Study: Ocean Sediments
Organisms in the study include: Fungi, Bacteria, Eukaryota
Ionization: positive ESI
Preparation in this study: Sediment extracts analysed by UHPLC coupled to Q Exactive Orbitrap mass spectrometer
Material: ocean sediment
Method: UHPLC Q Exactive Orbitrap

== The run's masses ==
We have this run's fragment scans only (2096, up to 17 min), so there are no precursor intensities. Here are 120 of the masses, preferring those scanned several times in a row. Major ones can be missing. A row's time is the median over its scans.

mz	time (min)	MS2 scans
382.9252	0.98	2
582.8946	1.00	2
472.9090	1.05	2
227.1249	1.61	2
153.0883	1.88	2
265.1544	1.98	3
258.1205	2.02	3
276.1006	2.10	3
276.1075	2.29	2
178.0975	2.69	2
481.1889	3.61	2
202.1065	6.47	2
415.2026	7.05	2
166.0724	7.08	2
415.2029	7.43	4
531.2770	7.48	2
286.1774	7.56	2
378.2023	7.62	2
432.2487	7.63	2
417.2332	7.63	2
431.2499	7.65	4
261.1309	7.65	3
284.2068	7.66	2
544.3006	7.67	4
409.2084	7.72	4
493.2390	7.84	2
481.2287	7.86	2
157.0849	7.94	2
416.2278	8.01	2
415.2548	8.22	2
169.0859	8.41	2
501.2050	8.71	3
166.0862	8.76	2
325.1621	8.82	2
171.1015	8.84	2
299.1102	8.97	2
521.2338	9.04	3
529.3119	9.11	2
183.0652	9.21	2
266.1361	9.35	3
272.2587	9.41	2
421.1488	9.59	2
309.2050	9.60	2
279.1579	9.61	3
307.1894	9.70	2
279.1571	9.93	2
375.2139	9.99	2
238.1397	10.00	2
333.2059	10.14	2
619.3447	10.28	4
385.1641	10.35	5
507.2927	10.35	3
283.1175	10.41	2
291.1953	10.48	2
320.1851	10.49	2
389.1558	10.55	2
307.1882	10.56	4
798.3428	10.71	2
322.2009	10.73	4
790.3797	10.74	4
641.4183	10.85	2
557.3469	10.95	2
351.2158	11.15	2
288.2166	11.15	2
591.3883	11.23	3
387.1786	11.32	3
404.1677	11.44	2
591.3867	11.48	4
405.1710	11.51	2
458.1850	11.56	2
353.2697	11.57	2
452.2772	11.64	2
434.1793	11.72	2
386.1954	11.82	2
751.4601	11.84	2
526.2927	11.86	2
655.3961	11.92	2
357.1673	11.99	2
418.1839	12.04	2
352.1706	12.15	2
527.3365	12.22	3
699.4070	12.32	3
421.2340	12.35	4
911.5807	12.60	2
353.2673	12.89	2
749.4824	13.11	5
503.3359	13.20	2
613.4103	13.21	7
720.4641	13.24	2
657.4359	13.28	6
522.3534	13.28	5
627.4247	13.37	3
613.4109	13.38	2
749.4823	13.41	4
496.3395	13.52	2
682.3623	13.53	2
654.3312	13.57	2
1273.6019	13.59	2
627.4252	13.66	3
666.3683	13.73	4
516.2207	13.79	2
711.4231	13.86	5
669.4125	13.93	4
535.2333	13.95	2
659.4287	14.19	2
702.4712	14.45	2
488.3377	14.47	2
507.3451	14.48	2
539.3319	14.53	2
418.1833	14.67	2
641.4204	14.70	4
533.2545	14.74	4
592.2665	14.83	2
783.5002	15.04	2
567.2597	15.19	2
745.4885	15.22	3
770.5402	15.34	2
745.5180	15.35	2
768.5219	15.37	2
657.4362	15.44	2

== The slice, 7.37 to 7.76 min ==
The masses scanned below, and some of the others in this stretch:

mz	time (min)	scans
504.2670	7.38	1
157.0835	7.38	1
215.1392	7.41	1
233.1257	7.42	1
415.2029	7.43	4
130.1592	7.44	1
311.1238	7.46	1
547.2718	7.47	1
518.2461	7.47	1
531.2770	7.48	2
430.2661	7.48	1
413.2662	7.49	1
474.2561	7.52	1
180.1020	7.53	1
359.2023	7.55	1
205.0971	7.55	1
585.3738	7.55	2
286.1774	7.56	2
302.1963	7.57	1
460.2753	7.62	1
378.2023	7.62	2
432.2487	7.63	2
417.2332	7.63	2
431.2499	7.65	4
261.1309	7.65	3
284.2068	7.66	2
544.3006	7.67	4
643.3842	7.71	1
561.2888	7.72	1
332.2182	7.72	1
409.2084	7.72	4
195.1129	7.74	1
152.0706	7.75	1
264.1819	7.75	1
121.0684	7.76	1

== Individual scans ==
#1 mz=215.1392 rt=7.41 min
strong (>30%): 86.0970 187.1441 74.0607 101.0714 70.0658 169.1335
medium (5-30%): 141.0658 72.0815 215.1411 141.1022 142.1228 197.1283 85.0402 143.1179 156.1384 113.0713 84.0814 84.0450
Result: C10H19N2O3+; most likely C10H18N2O3 as [M+H]+. No structure assigned.
Ranked candidates: Thr-Ile, CCC(C)C(NC(=O)C(N)C(C)O)C(=O)O as [M+H-H2O]+ 0.13; CC(C)CC1NC(=O)C(C(C)O)NC1=O as [M+H]+ 0.09; 3-butan-2-yl-6-(1-hydroxyethyl)piperazine-2,5-dione, CCC(C)C1NC(=O)C(C(C)O)NC1=O as [M+H]+ (in silico) 0.07; none of these 0.71
Peak formulas, by exact mass: m/z 70.0658 C4H8N+ (loss of C6H11NO3); m/z 72.0815 C4H10N+ (loss of C6H9NO3); m/z 74.0607 C3H8NO+ (loss of C7H11NO2); m/z 84.0450 C4H6NO+ (loss of C6H13NO2); m/z 84.0814 C5H10N+ (loss of C5H9NO3); m/z 85.0402 C3H5N2O+ (loss of C7H14O2); m/z 86.0970 C5H12N+ (loss of C5H7NO3); m/z 101.0714 C4H9N2O+ (loss of C6H10O2); m/z 113.0713 C5H9N2O+ (loss of C5H10O2); m/z 141.0658 C6H9N2O2+ (loss of C4H10O); m/z 141.1022 C7H13N2O+ (loss of C3H6O2); m/z 142.1228 C8H16NO+ (loss of C2H3NO2); m/z 143.1179 C7H15N2O+ (loss of C3H4O2); m/z 156.1384 C9H18NO+ (loss of CHNO2); m/z 169.1335 C9H17N2O+ (loss of CH2O2); m/z 187.1441 C9H19N2O2+ (loss of CO); m/z 197.1283 C10H17N2O2+ (loss of H2O); m/z 215.1411 C10H19N2O3+ precursor

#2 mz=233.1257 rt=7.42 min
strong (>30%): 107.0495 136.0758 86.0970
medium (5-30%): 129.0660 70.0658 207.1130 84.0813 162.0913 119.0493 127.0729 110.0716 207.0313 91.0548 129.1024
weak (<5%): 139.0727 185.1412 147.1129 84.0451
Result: By mass alone: 136.0758 C8H10NO+, 129.1024 C6H13N2O+, 129.0660 C5H9N2O2+, 110.0716 C5H8N3+, 107.0495 C7H7O+, 91.0548 C7H7+, 86.0970 C5H12N+, 84.0813 C5H10N+.

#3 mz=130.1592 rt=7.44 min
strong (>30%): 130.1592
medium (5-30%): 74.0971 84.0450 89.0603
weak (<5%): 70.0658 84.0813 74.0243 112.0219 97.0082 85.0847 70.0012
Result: Ion formula C8H20N+; adduct and structure open.

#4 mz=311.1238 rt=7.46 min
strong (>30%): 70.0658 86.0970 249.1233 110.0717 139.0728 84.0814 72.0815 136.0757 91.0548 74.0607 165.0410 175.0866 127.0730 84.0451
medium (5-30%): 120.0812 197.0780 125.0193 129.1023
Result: Best ion formula, uncertain: C14H19N2O6+. The call may need more than this one scan.
Ranked candidates for C14H18N2O6 [M+H]+: tyrosylglutamic acid, NC(Cc1ccc(O)cc1)C(=O)NC(CCC(=O)O)C(=O)O 0.21; Glutamyltyrosine, NC(CCC(=O)NC(Cc1ccc(O)cc1)C(=O)O)C(=O)O 0.07; alpha-Glutamyl-Tyrosine, NC(CCC(=O)O)C(=O)NC(Cc1ccc(O)cc1)C(=O)O 0.03; none of these 0.69
Peak formulas, by exact mass: m/z 70.0658 C4H8N+; m/z 72.0815 C4H10N+; m/z 74.0607 C3H8NO+; m/z 84.0451 C4H6NO+; m/z 84.0814 C5H10N+; m/z 86.0970 C5H12N+; m/z 91.0548 C7H7+; m/z 120.0812 C8H10N+ (loss of C6H9NO6); m/z 129.1023 C6H13N2O+ (loss of C8H6O5); m/z 136.0757 C8H10NO+ (loss of C6H9NO5); m/z 175.0866 C10H11N2O+ (loss of C4H8O5); m/z 197.0780 C5H13N2O6+ (loss of C9H6); m/z 249.1233 C13H17N2O3+ (loss of CH2O3)

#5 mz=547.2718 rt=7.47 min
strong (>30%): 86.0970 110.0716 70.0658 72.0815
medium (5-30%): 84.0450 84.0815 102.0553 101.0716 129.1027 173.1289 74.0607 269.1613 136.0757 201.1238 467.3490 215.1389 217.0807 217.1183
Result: By mass alone: 173.1289 C8H17N2O2+, 136.0757 C8H10NO+, 129.1027 C6H13N2O+, 110.0716 C5H8N3+, 102.0553 C4H8NO2+, 101.0716 C4H9N2O+, 86.0970 C5H12N+, 84.0450 C4H6NO+.

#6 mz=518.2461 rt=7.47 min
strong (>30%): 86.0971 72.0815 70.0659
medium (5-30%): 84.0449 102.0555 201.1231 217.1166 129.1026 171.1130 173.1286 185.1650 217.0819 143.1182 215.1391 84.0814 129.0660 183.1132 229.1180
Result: C21H36N5O10+; most likely C21H35N5O10 as [M+H]+. No structure assigned.
Peak formulas, by exact mass: m/z 70.0659 C4H8N+; m/z 72.0815 C4H10N+; m/z 84.0449 C4H6NO+; m/z 84.0814 C5H10N+; m/z 86.0971 C5H12N+; m/z 102.0555 C4H8NO2+; m/z 129.0660 C5H9N2O2+; m/z 129.1026 C6H13N2O+; m/z 143.1182 C7H15N2O+; m/z 171.1130 C8H15N2O2+; m/z 173.1286 C8H17N2O2+; m/z 183.1132 C9H15N2O2+; m/z 185.1650 C10H21N2O+; m/z 201.1231 C9H17N2O3+; m/z 215.1391 C10H19N2O3+; m/z 217.0819 C8H13N2O5+; m/z 229.1180 C10H17N2O4+

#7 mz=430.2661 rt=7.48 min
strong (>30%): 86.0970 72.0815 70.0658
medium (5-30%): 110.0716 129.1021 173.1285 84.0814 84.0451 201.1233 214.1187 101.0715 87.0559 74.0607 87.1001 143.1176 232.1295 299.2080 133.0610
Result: Best ion formula, uncertain: C19H36N5O6+.
Peak formulas, by exact mass: m/z 70.0658 C4H8N+; m/z 72.0815 C4H10N+; m/z 74.0607 C3H8NO+; m/z 84.0451 C4H6NO+; m/z 84.0814 C5H10N+; m/z 86.0970 C5H12N+; m/z 87.0559 C3H7N2O+; m/z 101.0715 C4H9N2O+; m/z 110.0716 C5H8N3+; m/z 129.1021 C6H13N2O+; m/z 133.0610 C4H9N2O3+; m/z 143.1176 C7H15N2O+; m/z 173.1285 C8H17N2O2+; m/z 201.1233 C9H17N2O3+; m/z 214.1187 C9H16N3O3+; m/z 232.1295 C9H18N3O4+ (loss of C10H18N2O2); m/z 299.2080 C14H27N4O3+ (loss of C5H9NO3)

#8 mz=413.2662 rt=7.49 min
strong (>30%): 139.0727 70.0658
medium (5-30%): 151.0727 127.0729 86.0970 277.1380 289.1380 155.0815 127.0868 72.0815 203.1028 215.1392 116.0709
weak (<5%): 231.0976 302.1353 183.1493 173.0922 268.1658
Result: By mass alone: 155.0815 C7H11N2O2+, 127.0868 C6H11N2O+, 116.0709 C5H10NO2+, 86.0970 C5H12N+.

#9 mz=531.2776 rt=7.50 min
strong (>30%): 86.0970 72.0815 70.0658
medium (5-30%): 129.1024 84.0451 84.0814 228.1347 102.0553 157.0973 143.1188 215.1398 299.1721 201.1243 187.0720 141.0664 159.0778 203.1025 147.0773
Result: By mass alone: 157.0973 C7H13N2O2+, 141.0664 C6H9N2O2+, 129.1024 C6H13N2O+, 102.0553 C4H8NO2+, 86.0970 C5H12N+, 84.0814 C5H10N+.

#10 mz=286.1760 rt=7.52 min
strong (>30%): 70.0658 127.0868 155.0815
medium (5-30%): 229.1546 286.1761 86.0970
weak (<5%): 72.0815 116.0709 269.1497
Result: C13H24N3O4+; most likely C13H23N3O4 as [M+H]+. No structure assigned.
Ranked candidates for C13H23N3O4 [M+H]+: Gly-Pro-Ile, CCC(C)C(NC(=O)C1CCCN1C(=O)CN)C(=O)O 0.16; Gly-Pro-Leu, CC(C)CC(NC(=O)C1CCCN1C(=O)CN)C(=O)O 0.10; none of these 0.74
Peak formulas, by exact mass: m/z 70.0658 C4H8N+; m/z 86.0970 C5H12N+; m/z 127.0868 C6H11N2O+ (loss of C7H13NO3); m/z 155.0815 C7H11N2O2+ (loss of C6H13NO2); m/z 229.1546 C11H21N2O3+ (loss of C2H3NO); m/z 286.1761 C13H24N3O4+ precursor

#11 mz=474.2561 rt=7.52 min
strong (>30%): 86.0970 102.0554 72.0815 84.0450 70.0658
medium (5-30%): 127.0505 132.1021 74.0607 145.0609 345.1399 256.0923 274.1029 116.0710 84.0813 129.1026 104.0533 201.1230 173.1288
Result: Best ion formula, uncertain: C20H36N5O8+. The call may need more than this one scan.
Peak formulas, by exact mass: m/z 70.0658 C4H8N+; m/z 72.0815 C4H10N+; m/z 74.0607 C3H8NO+; m/z 84.0450 C4H6NO+; m/z 84.0813 C5H10N+; m/z 86.0970 C5H12N+; m/z 102.0554 C4H8NO2+; m/z 116.0710 C5H10NO2+; m/z 127.0505 C5H7N2O2+; m/z 129.1026 C6H13N2O+; m/z 132.1021 C6H14NO2+; m/z 145.0609 C5H9N2O3+; m/z 173.1288 C8H17N2O2+; m/z 201.1230 C9H17N2O3+

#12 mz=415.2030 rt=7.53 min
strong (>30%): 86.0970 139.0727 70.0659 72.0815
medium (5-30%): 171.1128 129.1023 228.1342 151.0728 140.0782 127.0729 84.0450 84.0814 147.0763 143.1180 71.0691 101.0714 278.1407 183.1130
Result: By mass alone: 171.1128 C8H15N2O2+, 147.0763 C5H11N2O3+, 143.1180 C7H15N2O+, 129.1023 C6H13N2O+, 101.0714 C4H9N2O+, 86.0970 C5H12N+, 84.0814 C5H10N+, 84.0450 C4H6NO+.

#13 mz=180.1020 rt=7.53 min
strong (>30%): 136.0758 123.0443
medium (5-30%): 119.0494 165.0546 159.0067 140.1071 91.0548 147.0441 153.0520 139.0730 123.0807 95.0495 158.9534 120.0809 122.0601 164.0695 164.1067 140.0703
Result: Ion formula C10H14NO2+; adduct and structure open.
Peak formulas, by exact mass: m/z 91.0548 C7H7+ (loss of C3H7NO2); m/z 95.0495 C6H7O+ (loss of C4H7NO); m/z 119.0494 C8H7O+ (loss of C2H7NO); m/z 120.0809 C8H10N+ (loss of C2H4O2); m/z 122.0601 C7H8NO+ (loss of C3H6O); m/z 123.0443 C7H7O2+ (loss of C3H7N); m/z 123.0807 C8H11O+ (loss of C2H3NO); m/z 136.0758 C8H10NO+ (loss of C2H4O); m/z 140.0703 C7H10NO2+ (loss of C3H4)

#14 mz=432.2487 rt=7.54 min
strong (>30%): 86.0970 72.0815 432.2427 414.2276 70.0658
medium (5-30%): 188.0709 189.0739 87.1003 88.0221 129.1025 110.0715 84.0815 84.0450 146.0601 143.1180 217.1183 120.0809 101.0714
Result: By mass alone: 143.1180 C7H15N2O+, 129.1025 C6H13N2O+, 120.0809 C8H10N+, 110.0715 C5H8N3+, 101.0714 C4H9N2O+, 86.0970 C5H12N+, 84.0450 C4H6NO+.

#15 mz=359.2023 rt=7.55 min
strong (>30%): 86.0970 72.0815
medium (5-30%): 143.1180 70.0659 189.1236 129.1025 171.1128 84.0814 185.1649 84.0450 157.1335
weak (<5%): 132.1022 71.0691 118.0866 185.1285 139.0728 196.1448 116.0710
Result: By mass alone: 157.1335 C8H17N2O+, 143.1180 C7H15N2O+, 129.1025 C6H13N2O+, 86.0970 C5H12N+, 84.0814 C5H10N+, 84.0450 C4H6NO+.

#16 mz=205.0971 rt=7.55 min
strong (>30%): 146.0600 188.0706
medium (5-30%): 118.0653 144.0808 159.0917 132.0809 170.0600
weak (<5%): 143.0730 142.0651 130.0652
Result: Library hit: Tryptophan; C11H12N2O2; [M+H]+; NC(Cc1c[nH]c2ccccc12)C(=O)O. Alternative with the same formula: O=C(O)CNCc1c[nH]c2ccccc12.
Peak formulas, by exact mass: m/z 118.0653 C8H8N+ (loss of C3H5NO2); m/z 130.0652 C9H8N+ (loss of C2H5NO2); m/z 132.0809 C9H10N+ (loss of C2H3NO2); m/z 142.0651 C10H8N+ (loss of CH5NO2); m/z 144.0808 C10H10N+ (loss of CH3NO2); m/z 146.0600 C9H8NO+ (loss of C2H5NO); m/z 159.0917 C10H11N2+ (loss of CH2O2); m/z 170.0600 C11H8NO+ (loss of H2O + NH3); m/z 188.0706 C11H10NO2+ (loss of NH3)

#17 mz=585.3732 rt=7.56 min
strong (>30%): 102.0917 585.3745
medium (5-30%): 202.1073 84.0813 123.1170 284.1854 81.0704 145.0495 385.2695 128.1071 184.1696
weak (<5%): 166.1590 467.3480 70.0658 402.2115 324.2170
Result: Best ion formula, uncertain: C30H53N2O9+.
Ranked candidates for C30H52N2O9 [M+H]+: CC1(C)CC(OC(=O)CCC(=O)OC2CC(C)(C)N(CCOC(=O)CCC(=O)O)C(C)(C)C2)CC(C)(C)N1CCO (in silico) 0.10; none of these 0.90
Peak formulas, by exact mass: m/z 81.0704 C6H9+; m/z 84.0813 C5H10N+; m/z 102.0917 C5H12NO+; m/z 123.1170 C9H15+; m/z 128.1071 C7H14NO+; m/z 145.0495 C6H9O4+; m/z 184.1696 C11H22NO+; m/z 202.1073 C9H16NO4+; m/z 284.1854 C15H26NO4+; m/z 385.2695 C20H37N2O5+; m/z 585.3745 C30H53N2O9+ precursor

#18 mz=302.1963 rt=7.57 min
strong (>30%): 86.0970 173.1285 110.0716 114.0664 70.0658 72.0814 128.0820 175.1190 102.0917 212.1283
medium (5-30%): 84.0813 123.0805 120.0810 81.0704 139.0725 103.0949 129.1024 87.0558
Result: C15H28NO5+; most likely C15H27NO5 as [M+H]+. No structure assigned.

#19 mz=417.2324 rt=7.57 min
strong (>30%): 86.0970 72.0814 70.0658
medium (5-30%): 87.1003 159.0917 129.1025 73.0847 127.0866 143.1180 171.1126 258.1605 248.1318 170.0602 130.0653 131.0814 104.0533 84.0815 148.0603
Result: By mass alone: 159.0917 C10H11N2+, 143.1180 C7H15N2O+, 131.0814 C5H11N2O2+, 130.0653 C9H8N+, 129.1025 C6H13N2O+, 127.0866 C6H11N2O+, 86.0970 C5H12N+, 72.0814 C4H10N+.

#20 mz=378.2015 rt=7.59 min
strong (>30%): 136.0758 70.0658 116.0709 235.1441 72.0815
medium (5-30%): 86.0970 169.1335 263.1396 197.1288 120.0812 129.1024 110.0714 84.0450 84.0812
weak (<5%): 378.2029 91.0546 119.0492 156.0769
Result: C19H28N3O5+; most likely C19H27N3O5 as [M+H]+. No structure assigned.
Ranked candidates for C19H27N3O5 [M+H]+: Val-Tyr-Pro, CC(C)C(N)C(=O)NC(Cc1ccc(O)cc1)C(=O)N1CCCC1C(=O)O 0.27; Tyr-Val-Pro, CC(C)C(NC(=O)C(N)Cc1ccc(O)cc1)C(=O)N1CCCC1C(=O)O 0.20; none of these 0.53
Peak formulas, by exact mass: m/z 70.0658 C4H8N+; m/z 72.0815 C4H10N+; m/z 84.0450 C4H6NO+; m/z 84.0812 C5H10N+; m/z 86.0970 C5H12N+; m/z 91.0546 C7H7+; m/z 110.0714 C5H8N3+; m/z 116.0709 C5H10NO2+; m/z 120.0812 C8H10N+; m/z 129.1024 C6H13N2O+; m/z 136.0758 C8H10NO+; m/z 169.1335 C9H17N2O+; m/z 197.1288 C10H17N2O2+ (loss of C9H11NO3); m/z 235.1441 C13H19N2O2+ (loss of C6H9NO3); m/z 263.1396 C14H19N2O3+ (loss of C5H9NO2); m/z 378.2029 C19H28N3O5+ precursor

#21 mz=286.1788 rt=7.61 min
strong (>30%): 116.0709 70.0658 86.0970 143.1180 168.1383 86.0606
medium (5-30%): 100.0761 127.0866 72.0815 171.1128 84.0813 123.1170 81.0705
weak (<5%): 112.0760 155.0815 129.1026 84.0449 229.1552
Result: By mass alone: 168.1383 C10H18NO+, 123.1170 C9H15+, 116.0709 C5H10NO2+, 100.0761 C5H10NO+, 86.0970 C5H12N+, 86.0606 C4H8NO+, 84.0813 C5H10N+, 81.0705 C6H9+.

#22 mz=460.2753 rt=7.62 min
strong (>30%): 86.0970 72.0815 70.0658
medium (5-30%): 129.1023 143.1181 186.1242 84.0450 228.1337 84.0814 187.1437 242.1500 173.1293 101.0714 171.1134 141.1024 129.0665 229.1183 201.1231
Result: Best ion formula, uncertain: C20H38N5O7+. This scan alone may not settle the call.
Peak formulas, by exact mass: m/z 70.0658 C4H8N+; m/z 72.0815 C4H10N+; m/z 84.0450 C4H6NO+; m/z 84.0814 C5H10N+; m/z 86.0970 C5H12N+; m/z 101.0714 C4H9N2O+; m/z 129.0665 C5H9N2O2+; m/z 129.1023 C6H13N2O+; m/z 141.1024 C7H13N2O+; m/z 143.1181 C7H15N2O+; m/z 171.1134 C8H15N2O2+; m/z 173.1293 C8H17N2O2+; m/z 186.1242 C8H16N3O2+; m/z 187.1437 C9H19N2O2+; m/z 201.1231 C9H17N2O3+; m/z 229.1183 C10H17N2O4+; m/z 242.1500 C11H20N3O3+

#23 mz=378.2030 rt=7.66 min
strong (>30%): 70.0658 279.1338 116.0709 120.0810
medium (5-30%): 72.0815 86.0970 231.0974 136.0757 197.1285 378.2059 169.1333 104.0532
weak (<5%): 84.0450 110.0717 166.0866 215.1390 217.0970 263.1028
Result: C19H28N3O5+; most likely C19H27N3O5 as [M+H]+. No structure assigned. This scan alone may not settle the call.
Ranked candidates for C19H27N3O5 [M+H]+: Val-Tyr-Pro, CC(C)C(N)C(=O)NC(Cc1ccc(O)cc1)C(=O)N1CCCC1C(=O)O 0.22; Tyr-Val-Pro, CC(C)C(NC(=O)C(N)Cc1ccc(O)cc1)C(=O)N1CCCC1C(=O)O 0.16; none of these 0.62
Peak formulas, by exact mass: m/z 70.0658 C4H8N+; m/z 72.0815 C4H10N+; m/z 84.0450 C4H6NO+; m/z 86.0970 C5H12N+; m/z 110.0717 C5H8N3+; m/z 116.0709 C5H10NO2+; m/z 120.0810 C8H10N+; m/z 136.0757 C8H10NO+; m/z 169.1333 C9H17N2O+; m/z 197.1285 C10H17N2O2+ (loss of C9H11NO3); m/z 231.0974 C9H15N2O5+ (loss of C10H13N); m/z 279.1338 C14H19N2O4+ (loss of C5H9NO); m/z 378.2059 C19H28N3O5+ precursor

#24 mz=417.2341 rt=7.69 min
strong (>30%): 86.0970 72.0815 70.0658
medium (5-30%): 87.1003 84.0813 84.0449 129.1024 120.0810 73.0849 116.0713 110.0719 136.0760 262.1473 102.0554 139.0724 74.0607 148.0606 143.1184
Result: Best ion formula, uncertain: C18H33N4O7+. The call may need more than this one scan.
Peak formulas, by exact mass: m/z 70.0658 C4H8N+; m/z 72.0815 C4H10N+; m/z 74.0607 C3H8NO+; m/z 84.0449 C4H6NO+; m/z 84.0813 C5H10N+; m/z 86.0970 C5H12N+; m/z 102.0554 C4H8NO2+; m/z 110.0719 C5H8N3+; m/z 116.0713 C5H10NO2+; m/z 120.0810 C8H10N+; m/z 129.1024 C6H13N2O+; m/z 136.0760 C8H10NO+; m/z 139.0724 C3H11N2O4+; m/z 143.1184 C7H15N2O+; m/z 148.0606 C5H10NO4+

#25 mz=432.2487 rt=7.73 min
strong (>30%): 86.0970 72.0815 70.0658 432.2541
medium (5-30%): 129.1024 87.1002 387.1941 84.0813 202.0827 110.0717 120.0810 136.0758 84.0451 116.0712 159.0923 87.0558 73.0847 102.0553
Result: By mass alone: 159.0923 C10H11N2+, 136.0758 C8H10NO+, 129.1024 C6H13N2O+, 120.0810 C8H10N+, 116.0712 C5H10NO2+, 110.0717 C5H8N3+, 102.0553 C4H8NO2+, 87.0558 C3H7N2O+, 86.0970 C5H12N+, 84.0813 C5H10N+.

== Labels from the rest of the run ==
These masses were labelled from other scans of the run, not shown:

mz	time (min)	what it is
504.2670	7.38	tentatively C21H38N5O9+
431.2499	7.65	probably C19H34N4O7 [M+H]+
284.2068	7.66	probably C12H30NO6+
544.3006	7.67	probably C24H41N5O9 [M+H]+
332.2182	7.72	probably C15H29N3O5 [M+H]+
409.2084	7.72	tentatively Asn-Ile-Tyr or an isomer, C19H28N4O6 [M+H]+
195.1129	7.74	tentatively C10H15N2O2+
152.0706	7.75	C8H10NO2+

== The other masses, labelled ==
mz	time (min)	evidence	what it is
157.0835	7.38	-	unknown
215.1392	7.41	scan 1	probably C10H18N2O3 [M+H]+
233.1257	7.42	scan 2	unknown
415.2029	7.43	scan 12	unknown
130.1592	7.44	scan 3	probably C8H20N+
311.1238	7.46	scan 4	tentatively C14H19N2O6+
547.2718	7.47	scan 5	unknown
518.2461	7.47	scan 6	probably C21H35N5O10 [M+H]+
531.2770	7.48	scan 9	unknown
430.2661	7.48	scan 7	tentatively C19H36N5O6+
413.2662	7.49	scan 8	unknown
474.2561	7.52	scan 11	tentatively C20H36N5O8+
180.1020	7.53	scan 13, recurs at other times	C10H14NO2+ (perhaps background, or a peak's tail)
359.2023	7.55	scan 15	unknown
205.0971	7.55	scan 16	putatively Tryptophan or an isomer, C11H12N2O2 [M+H]+
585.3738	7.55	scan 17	tentatively C30H53N2O9+
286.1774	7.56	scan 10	probably C13H23N3O4 [M+H]+
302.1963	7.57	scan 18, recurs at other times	probably C15H27NO5 [M+H]+ (perhaps background, or a peak's tail)
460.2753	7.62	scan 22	tentatively C20H38N5O7+
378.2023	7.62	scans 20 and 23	probably C19H27N3O5 [M+H]+
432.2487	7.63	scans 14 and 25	unknown
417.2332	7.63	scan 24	tentatively C18H33N4O7+
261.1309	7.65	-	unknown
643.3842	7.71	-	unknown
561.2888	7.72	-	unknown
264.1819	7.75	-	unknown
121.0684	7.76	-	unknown